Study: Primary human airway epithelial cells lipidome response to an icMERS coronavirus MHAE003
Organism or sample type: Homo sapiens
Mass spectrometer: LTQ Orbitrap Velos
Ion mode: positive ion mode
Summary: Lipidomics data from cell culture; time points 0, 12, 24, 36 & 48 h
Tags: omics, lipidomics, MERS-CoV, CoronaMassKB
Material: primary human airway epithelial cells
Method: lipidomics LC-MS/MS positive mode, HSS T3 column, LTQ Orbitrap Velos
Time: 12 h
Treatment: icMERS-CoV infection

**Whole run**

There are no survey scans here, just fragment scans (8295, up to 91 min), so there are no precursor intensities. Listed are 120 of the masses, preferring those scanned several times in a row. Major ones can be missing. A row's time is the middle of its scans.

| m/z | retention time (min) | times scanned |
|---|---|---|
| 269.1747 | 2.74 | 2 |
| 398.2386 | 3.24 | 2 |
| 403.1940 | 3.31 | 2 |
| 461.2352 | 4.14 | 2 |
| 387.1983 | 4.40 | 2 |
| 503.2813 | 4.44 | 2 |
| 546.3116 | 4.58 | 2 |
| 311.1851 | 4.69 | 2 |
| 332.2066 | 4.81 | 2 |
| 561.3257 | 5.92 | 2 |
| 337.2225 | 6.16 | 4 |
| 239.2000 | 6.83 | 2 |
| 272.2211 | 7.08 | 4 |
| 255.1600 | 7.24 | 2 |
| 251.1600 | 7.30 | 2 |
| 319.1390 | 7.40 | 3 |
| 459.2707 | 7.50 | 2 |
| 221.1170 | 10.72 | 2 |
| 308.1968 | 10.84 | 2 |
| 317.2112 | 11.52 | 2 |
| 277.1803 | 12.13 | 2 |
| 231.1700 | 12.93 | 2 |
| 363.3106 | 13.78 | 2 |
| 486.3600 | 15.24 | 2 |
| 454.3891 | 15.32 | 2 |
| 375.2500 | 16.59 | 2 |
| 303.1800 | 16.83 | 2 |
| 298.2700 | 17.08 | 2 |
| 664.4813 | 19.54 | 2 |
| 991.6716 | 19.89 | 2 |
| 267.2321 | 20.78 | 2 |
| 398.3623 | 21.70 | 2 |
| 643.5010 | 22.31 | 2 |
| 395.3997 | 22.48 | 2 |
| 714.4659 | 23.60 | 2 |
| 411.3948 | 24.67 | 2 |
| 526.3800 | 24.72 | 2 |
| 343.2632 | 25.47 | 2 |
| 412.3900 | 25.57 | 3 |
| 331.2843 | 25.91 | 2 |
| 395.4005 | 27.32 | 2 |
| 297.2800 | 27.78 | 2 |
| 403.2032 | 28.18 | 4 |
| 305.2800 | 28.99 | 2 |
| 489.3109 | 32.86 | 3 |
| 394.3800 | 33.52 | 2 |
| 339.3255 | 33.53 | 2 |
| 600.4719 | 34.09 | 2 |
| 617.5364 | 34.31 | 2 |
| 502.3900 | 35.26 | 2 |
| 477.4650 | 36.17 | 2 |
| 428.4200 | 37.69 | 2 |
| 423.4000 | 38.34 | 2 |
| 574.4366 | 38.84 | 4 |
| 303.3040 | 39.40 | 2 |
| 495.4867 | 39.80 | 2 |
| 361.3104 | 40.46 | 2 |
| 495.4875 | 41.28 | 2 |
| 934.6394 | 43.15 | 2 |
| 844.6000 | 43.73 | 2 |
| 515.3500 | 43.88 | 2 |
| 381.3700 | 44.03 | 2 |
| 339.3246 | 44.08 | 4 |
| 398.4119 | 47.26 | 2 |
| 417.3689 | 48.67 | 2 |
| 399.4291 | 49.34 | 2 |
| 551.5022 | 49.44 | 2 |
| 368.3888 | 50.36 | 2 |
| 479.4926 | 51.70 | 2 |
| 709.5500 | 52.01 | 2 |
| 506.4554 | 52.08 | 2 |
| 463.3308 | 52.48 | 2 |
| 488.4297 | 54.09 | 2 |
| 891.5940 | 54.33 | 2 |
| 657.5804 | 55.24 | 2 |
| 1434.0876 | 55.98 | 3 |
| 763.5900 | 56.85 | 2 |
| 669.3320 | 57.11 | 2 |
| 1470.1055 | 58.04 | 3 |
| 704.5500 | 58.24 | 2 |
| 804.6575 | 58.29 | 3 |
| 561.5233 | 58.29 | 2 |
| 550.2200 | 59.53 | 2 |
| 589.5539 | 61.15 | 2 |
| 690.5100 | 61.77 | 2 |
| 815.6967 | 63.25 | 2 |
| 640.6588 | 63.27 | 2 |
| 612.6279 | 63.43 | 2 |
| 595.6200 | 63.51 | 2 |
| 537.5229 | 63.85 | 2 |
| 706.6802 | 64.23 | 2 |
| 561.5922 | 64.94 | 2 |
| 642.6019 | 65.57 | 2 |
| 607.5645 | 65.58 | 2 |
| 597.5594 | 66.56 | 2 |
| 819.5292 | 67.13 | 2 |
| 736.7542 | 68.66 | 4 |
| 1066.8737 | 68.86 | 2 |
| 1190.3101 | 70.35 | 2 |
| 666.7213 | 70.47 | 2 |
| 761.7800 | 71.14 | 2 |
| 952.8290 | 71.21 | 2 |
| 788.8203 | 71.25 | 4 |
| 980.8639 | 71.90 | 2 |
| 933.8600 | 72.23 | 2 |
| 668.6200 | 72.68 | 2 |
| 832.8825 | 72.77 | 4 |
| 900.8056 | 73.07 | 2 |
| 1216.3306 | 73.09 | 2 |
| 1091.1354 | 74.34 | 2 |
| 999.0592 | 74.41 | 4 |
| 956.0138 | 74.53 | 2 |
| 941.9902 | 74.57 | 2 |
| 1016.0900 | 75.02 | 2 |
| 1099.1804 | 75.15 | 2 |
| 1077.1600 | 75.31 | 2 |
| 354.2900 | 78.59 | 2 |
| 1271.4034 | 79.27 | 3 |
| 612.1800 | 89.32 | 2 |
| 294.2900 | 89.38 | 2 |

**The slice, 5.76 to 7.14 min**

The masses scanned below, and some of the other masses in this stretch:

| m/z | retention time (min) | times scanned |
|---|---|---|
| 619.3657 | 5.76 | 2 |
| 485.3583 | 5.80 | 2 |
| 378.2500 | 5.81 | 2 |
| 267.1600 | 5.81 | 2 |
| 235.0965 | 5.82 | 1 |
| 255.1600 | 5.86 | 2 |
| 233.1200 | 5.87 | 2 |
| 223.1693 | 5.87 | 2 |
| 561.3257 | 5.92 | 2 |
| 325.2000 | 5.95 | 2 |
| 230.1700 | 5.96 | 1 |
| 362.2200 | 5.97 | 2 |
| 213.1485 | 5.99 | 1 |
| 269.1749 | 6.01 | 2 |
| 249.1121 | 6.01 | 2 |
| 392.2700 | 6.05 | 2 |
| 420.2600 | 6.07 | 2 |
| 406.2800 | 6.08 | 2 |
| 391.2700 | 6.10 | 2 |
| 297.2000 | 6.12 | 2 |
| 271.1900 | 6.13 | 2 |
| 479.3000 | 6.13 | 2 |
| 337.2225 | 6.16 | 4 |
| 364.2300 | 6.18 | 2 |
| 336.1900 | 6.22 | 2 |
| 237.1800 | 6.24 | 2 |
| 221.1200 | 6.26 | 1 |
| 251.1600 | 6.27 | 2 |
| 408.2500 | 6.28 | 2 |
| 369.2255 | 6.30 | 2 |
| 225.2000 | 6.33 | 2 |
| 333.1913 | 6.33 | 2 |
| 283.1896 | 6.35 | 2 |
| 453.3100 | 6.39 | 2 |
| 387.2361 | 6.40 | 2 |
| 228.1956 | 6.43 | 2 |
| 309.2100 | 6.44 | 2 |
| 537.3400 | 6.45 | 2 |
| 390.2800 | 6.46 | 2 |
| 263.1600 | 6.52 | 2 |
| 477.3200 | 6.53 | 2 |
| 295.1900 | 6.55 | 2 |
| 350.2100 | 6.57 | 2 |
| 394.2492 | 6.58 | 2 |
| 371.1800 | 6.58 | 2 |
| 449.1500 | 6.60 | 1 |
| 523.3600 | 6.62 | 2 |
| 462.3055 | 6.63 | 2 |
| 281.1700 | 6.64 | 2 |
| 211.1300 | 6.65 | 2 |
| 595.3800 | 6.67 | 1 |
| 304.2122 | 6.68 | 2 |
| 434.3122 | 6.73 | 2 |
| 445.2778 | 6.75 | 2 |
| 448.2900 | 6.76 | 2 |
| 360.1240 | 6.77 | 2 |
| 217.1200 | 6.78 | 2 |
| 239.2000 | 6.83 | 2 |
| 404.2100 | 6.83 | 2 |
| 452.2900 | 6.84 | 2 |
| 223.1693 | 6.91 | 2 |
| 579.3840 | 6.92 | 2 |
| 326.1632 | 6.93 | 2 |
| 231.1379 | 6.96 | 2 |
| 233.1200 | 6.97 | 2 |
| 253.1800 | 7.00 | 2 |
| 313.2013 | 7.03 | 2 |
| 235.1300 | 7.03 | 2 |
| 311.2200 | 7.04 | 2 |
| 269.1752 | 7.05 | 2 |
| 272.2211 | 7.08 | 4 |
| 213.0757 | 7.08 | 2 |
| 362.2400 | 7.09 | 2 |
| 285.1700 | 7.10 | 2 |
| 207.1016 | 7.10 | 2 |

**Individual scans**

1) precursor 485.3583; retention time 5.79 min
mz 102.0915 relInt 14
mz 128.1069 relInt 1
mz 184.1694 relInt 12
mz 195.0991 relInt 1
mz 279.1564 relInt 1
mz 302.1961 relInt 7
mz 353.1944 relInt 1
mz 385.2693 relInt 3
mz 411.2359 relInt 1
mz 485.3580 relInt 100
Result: Likely formula C26H48N2O6 ([M+H]+, ion C26H49N2O6+). Likely class: Piperidines.
Ranked candidates for C26H48N2O6 [M+H]+: CC1(C)CC(OC(=O)CCC(=O)OC2CC(C)(C)N(CCO)C(C)(C)C2)CC(C)(C)N1CCO 0.49; CCON1C(C)(C)CC(OC(=O)CCC(=O)OC2CC(C)(C)N(OCC)C(C)(C)C2)CC1(C)C 0.05; none of these 0.46
Peaks: 485.3580 = precursor; 385.2693 = C20H37N2O5+; 302.1961 = C15H28NO5+; 279.1564 = C11H23N2O6+; 184.1694 = C11H22NO+; 128.1069 = C7H14NO+; 102.0915 = C5H12NO+

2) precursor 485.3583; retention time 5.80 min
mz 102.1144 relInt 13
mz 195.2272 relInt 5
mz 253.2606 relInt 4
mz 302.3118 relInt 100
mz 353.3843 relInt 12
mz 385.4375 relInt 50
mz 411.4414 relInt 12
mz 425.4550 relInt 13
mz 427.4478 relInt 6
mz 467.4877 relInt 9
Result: The ion is C26H49N2O6+. A better scan would help confirm this.

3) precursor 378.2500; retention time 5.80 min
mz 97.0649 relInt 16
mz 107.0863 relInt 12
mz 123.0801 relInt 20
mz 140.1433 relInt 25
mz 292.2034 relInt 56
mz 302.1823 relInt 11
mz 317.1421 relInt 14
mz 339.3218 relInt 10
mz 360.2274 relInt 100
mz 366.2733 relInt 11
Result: Small ions: 140.1433 C9H18N+, 107.0863 C8H11+.

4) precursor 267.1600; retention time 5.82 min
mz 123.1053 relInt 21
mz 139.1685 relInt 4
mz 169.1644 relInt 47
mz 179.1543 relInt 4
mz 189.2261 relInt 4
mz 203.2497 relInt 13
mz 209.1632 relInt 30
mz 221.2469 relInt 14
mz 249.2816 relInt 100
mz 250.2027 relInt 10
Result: The ion is C15H23O4+. A better scan would help confirm this. Some main peaks are unassigned, so the spectrum may be mixed.

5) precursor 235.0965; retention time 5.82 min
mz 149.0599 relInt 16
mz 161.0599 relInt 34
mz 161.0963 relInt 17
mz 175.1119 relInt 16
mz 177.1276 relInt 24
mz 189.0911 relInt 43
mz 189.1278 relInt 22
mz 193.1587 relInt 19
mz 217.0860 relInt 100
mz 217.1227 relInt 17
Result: Likely formula C13H14O4 ([M+H]+, ion C13H15O4+).
Peaks: 217.0860 = C13H13O3+; 189.0911 = C12H13O2+; 161.0963 = C11H13O+; 161.0599 = C10H9O2+; 149.0599 = C9H9O2+

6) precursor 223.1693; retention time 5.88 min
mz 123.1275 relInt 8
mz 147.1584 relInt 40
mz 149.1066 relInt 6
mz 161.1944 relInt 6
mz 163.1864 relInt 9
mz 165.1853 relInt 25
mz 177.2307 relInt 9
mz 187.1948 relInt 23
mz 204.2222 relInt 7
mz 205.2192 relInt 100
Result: Tentative composition C14H23O2+. A better scan would help confirm this. Some main peaks are unassigned, so the spectrum may be mixed.

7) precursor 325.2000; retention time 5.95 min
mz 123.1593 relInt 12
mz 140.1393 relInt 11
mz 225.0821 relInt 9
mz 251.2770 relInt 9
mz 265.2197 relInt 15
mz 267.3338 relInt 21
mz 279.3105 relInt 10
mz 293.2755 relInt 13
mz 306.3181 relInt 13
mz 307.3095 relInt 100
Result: The ion is C18H29O5+. A better scan would help confirm this. Some main peaks are unassigned, so the spectrum may be mixed.

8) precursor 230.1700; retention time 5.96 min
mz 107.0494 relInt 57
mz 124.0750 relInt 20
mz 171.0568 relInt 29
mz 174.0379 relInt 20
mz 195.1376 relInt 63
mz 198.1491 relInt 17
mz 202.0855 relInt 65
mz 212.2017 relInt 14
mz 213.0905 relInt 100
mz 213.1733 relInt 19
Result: No annotation.

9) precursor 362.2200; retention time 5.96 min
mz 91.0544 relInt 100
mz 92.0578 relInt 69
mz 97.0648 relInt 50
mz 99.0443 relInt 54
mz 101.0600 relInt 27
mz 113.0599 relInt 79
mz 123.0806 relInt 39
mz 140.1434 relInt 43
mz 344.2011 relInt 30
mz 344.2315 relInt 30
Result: Small ions: 140.1434 C9H18N+, 91.0544 C7H7+.

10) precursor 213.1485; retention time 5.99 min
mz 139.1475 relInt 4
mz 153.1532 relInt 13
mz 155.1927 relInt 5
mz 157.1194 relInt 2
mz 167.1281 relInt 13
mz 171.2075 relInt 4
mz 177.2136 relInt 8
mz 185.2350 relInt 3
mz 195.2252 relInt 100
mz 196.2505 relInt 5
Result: Tentative composition C12H21O3+. A better scan would help confirm this. Some main peaks are unassigned, so the spectrum may be mixed.

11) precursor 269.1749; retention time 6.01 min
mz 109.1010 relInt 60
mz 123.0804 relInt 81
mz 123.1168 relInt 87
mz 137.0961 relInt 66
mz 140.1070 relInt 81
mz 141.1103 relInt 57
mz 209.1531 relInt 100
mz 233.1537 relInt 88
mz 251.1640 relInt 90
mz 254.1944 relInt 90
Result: The ion is C15H25O4+.
Peaks: 251.1640 = C15H23O3+; 233.1537 = C15H21O2+; 209.1531 = C13H21O2+; 137.0961 = C9H13O+; 123.1168 = C9H15+; 123.0804 = C8H11O+; 109.1010 = C8H13+

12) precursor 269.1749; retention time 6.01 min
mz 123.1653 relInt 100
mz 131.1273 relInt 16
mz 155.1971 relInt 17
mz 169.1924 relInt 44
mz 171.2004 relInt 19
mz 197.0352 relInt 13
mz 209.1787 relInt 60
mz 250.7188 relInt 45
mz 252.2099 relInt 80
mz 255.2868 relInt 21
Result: The ion is C15H25O4+. A better scan would help confirm this. Some main peaks are unassigned, so the spectrum may be mixed.

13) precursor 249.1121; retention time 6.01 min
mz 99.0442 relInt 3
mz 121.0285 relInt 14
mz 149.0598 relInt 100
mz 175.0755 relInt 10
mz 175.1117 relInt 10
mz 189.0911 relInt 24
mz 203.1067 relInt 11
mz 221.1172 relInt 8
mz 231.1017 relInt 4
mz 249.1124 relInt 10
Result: The ion is C14H17O4+.
Peaks: 249.1124 = precursor; 221.1172 = C13H17O3+; 203.1067 = C13H15O2+; 189.0911 = C12H13O2+; 175.1117 = C12H15O+; 175.0755 = C11H11O2+; 149.0598 = C9H9O2+; 121.0285 = C7H5O2+

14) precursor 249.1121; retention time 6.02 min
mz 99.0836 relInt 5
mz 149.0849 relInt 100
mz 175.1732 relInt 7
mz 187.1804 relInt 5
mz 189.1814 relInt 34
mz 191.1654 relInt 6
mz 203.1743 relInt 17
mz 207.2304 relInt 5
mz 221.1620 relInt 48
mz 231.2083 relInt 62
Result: The ion is C14H17O4+. A better scan would help confirm this. Some main peaks are unassigned, so the spectrum may be mixed.

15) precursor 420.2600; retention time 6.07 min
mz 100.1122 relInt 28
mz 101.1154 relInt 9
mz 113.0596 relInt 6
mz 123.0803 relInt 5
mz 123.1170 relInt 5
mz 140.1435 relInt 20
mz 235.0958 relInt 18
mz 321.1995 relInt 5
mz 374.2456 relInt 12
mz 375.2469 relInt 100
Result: Small ions: 140.1435 C9H18N+, 123.1170 C9H15+, 100.1122 C6H14N+.

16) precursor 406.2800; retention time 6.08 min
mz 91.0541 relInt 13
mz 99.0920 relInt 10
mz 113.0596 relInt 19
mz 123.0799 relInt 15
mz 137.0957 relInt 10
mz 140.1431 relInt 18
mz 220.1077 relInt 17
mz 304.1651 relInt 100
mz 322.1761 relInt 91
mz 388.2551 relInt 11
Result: Small ions: 140.1431 C9H18N+, 99.0920 C5H11N2+, 91.0541 C7H7+.

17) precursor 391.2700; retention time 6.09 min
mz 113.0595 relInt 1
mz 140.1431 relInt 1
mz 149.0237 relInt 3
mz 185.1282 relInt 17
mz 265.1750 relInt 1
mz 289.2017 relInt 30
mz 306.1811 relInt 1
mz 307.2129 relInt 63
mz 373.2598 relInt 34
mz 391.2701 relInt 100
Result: Likely formula C21H34N4O3 ([M+H]+, ion C21H35N4O3+).
Ranked candidates for C21H34N4O3 [M+H]+: CCCCC(=O)Nc1cc(NC(=O)CCCC)c(NC(=O)CCCC)cc1N (in silico) 0.13; CC(C)(C)C(=O)Nc1cc(NC(=O)C(C)(C)C)c(NC(=O)C(C)(C)C)cc1N (in silico) 0.05; none of these 0.82
Peaks: 391.2701 = precursor; 373.2598 = C21H33N4O2+; 307.2129 = C16H27N4O2+; 289.2017 = C16H25N4O+; 185.1282 = C9H17N2O2+; 149.0237 = C8H5O3+

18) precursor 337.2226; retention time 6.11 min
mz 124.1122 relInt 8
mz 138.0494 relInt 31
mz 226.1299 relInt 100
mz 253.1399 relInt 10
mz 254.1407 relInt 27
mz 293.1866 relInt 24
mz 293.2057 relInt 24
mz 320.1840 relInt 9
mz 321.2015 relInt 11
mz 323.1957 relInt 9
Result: Small ions: 124.1122 C8H14N+.

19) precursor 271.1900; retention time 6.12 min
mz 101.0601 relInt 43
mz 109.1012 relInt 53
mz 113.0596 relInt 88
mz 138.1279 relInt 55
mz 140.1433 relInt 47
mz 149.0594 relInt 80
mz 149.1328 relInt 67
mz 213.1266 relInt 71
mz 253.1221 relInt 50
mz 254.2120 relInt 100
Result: The ion is C15H27O4+. This ion alone may not settle the call.

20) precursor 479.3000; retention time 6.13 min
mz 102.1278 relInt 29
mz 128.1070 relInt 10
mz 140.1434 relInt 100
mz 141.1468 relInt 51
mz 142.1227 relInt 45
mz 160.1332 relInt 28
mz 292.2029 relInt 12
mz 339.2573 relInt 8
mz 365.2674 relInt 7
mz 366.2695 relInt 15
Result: Small ions: 140.1434 C9H18N+, 102.1278 C6H16N+.

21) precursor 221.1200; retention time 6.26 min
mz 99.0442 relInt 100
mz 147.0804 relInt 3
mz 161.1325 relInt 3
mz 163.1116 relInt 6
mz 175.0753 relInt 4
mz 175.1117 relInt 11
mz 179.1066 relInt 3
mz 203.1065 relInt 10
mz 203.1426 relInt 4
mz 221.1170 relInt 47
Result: Tentative formulas, best first: C10H21O3S+ 0.56. Top candidate: [M+H]+ of C10H20O3S.

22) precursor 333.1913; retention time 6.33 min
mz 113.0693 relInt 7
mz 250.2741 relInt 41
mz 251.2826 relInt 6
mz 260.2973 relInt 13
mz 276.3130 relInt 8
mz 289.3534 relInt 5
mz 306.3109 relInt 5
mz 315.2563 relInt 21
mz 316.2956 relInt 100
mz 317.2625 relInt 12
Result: Tentative composition C17H25N4O3+. A better scan would help confirm this. Some main peaks are unassigned, so the spectrum may be mixed.

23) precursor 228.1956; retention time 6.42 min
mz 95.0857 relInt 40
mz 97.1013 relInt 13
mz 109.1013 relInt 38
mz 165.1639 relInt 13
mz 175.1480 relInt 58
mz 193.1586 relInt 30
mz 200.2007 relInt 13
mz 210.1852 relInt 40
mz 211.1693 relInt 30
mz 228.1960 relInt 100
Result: The ion is C13H26NO2+. Likely class: Fatty Acyls.
Peaks: 228.1960 = precursor; 211.1693 = C13H23O2+; 210.1852 = C13H24NO+; 200.2007 = C12H26NO+; 193.1586 = C13H21O+; 175.1480 = C13H19+; 165.1639 = C12H21+; 109.1013 = C8H13+; 97.1013 = C7H13+; 95.0857 = C7H11+

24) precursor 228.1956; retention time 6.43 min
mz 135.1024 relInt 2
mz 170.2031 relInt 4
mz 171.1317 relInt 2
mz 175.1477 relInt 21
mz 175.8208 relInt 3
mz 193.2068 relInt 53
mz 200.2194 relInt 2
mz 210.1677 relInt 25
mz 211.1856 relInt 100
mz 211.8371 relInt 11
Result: Tentative composition C13H26NO2+. Some main peaks are unassigned, so the spectrum may be mixed.

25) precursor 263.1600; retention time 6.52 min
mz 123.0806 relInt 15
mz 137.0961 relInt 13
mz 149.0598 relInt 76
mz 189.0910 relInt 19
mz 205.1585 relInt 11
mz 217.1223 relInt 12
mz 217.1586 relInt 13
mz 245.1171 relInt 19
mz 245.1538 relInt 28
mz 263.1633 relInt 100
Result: Unassigned.

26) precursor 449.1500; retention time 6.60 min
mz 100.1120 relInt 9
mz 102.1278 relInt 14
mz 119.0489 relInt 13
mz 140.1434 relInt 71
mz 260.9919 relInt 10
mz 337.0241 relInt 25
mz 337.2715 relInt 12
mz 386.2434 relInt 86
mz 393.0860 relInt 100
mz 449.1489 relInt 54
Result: Small ions: 140.1434 C9H18N+, 102.1278 C6H16N+, 100.1120 C6H14N+.

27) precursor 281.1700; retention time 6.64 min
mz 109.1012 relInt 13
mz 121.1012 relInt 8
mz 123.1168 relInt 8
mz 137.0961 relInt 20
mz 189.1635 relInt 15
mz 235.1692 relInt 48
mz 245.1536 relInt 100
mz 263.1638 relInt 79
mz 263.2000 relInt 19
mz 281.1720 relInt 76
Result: Small ions: 123.1168 C9H15+, 121.1012 C9H13+, 109.1012 C8H13+.

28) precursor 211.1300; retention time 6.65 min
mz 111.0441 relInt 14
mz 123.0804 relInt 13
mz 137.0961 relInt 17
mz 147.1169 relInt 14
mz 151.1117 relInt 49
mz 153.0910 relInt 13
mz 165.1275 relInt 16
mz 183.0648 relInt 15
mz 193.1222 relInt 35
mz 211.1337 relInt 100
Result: The ion is C12H19O3+.
Peaks: 211.1337 = precursor; 193.1222 = C12H17O2+; 165.1275 = C11H17O+; 153.0910 = C9H13O2+; 151.1117 = C10H15O+; 147.1169 = C11H15+; 137.0961 = C9H13O+; 123.0804 = C8H11O+; 111.0441 = C6H7O2+

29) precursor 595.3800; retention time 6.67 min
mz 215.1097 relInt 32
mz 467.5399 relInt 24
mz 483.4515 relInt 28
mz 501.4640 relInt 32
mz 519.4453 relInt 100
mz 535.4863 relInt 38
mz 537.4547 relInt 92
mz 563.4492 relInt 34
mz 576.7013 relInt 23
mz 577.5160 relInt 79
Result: Not annotated.

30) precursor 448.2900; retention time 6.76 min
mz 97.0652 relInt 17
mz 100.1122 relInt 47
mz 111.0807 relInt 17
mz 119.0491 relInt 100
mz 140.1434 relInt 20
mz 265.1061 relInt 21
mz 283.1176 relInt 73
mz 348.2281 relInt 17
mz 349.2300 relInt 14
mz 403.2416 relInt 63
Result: Small ions: 140.1434 C9H18N+, 100.1122 C6H14N+, 97.0652 C6H9O+.

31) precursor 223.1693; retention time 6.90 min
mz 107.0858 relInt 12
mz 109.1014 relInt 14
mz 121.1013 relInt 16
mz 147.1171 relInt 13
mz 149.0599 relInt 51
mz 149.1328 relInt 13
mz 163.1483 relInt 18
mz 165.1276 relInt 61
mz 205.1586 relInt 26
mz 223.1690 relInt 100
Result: Likely formula C14H22O2 ([M+H]+, ion C14H23O2+).
Peaks: 223.1690 = precursor; 205.1586 = C14H21O+; 165.1276 = C11H17O+; 163.1483 = C12H19+; 149.1328 = C11H17+; 147.1171 = C11H15+; 121.1013 = C9H13+; 109.1014 = C8H13+; 107.0858 = C8H11+

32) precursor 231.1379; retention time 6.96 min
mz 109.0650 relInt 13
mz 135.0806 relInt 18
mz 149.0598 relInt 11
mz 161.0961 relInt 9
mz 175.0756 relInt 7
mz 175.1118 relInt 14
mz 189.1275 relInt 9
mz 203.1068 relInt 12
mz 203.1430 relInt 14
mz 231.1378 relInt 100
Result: The ion is C15H19O2+.
Peaks: 231.1378 = precursor; 203.1430 = C14H19O+; 203.1068 = C13H15O2+; 189.1275 = C13H17O+; 175.1118 = C12H15O+; 175.0756 = C11H11O2+; 161.0961 = C11H13O+; 149.0598 = C9H9O2+; 135.0806 = C9H11O+; 109.0650 = C7H9O+

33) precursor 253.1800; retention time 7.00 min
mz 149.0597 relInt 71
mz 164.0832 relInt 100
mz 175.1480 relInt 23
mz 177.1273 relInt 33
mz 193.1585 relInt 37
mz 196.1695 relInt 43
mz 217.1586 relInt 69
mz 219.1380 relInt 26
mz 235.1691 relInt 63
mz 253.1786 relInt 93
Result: Likely formula C15H24O3 ([M+H]+, ion C15H25O3+).
Peaks: 253.1786 = precursor; 235.1691 = C15H23O2+; 219.1380 = C14H19O2+; 217.1586 = C15H21O+; 193.1585 = C13H21O+; 177.1273 = C12H17O+; 175.1480 = C13H19+; 164.0832 = C10H12O2+•

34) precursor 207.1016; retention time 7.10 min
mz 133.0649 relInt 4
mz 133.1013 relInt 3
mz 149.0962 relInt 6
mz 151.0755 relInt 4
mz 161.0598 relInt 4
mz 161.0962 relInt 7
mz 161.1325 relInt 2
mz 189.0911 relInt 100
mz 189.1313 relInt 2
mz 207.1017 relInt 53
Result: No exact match. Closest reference: 1-acetyl-2,4-dimethoxybenzene, COc1ccc(C(C)=O)c(OC)c1 ([M+H]+ 181.0859), shifted by +26.0157 (+C2H2). Formula C12H14O3, [M+H]+. Probably C2H2 more (two carbons and a double bond); the site is not known. Treat the relationship as a lead only.
Peaks: 207.1017 = precursor; 189.0911 = C12H13O2+; 161.0962 = C11H13O+; 151.0755 = C9H11O2+; 133.0649 = C9H9O+

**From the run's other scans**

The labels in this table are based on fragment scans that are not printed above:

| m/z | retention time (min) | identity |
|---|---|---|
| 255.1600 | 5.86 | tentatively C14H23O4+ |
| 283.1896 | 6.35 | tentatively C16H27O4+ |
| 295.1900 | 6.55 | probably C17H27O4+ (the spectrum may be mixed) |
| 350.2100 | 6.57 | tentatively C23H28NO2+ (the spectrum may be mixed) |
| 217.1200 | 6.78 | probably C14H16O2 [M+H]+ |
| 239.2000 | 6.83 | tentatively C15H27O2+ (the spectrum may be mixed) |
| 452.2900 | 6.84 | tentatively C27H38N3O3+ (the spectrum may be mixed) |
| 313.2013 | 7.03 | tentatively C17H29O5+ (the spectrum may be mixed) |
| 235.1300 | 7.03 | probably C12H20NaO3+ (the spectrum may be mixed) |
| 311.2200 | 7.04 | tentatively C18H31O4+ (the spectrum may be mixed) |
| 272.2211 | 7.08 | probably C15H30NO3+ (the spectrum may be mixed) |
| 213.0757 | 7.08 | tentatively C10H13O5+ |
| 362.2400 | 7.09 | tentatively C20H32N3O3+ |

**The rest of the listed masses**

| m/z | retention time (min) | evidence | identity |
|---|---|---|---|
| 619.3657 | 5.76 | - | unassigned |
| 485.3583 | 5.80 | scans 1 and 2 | probably C26H48N2O6 [M+H]+ |
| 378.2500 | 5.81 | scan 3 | unassigned |
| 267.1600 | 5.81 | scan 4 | probably C15H23O4+ (the spectrum may be mixed) |
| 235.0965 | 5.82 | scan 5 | probably C13H14O4 [M+H]+ |
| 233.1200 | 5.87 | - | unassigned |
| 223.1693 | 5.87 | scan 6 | tentatively C14H23O2+ (the spectrum may be mixed) |
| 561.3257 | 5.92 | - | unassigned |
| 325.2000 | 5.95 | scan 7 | probably C18H29O5+ (the spectrum may be mixed) |
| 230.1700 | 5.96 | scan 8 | unassigned |
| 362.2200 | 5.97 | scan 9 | unassigned |
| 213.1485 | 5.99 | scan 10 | tentatively C12H21O3+ (the spectrum may be mixed) |
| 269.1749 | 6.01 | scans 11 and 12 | C15H25O4+ |
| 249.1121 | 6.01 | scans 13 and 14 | C14H17O4+ |
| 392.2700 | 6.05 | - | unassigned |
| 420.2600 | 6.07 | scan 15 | unassigned |
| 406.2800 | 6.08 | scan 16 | unassigned |
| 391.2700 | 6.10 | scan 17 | probably C21H34N4O3 [M+H]+ |
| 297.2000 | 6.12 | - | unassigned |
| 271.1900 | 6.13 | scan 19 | probably C15H27O4+ |
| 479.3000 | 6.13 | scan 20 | unassigned |
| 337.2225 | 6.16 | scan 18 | unassigned |
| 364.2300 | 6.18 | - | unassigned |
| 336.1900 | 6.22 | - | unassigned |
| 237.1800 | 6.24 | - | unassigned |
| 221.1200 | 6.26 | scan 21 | unassigned |
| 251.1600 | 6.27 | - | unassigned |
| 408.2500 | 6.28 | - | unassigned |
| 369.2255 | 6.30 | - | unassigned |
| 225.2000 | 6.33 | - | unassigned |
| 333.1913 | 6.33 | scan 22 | tentatively C17H25N4O3+ (the spectrum may be mixed) |
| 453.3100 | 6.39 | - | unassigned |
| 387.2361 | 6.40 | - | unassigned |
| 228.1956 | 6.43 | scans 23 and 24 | C13H26NO2+ |
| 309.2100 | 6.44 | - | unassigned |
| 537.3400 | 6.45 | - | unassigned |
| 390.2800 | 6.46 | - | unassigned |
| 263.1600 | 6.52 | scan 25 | unassigned |
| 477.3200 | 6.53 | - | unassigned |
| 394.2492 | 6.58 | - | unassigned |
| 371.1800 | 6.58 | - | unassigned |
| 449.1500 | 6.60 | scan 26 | unassigned |
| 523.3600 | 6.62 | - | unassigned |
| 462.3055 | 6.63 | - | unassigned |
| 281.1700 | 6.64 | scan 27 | unassigned |
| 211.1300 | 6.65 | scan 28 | C12H19O3+ |
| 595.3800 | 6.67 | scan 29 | unassigned |
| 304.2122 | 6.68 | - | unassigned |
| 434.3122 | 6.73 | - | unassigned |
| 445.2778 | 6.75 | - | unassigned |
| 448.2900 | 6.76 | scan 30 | unassigned |
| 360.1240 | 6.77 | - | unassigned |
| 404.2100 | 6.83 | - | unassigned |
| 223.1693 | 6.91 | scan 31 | probably C14H22O2 [M+H]+ |
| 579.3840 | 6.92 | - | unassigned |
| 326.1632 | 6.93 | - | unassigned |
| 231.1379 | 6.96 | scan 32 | C15H19O2+ |
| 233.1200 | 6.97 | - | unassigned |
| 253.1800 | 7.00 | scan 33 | probably C15H24O3 [M+H]+ |
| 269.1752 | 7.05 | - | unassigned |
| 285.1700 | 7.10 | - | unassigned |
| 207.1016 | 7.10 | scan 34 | probably C12H14O3 [M+H]+ |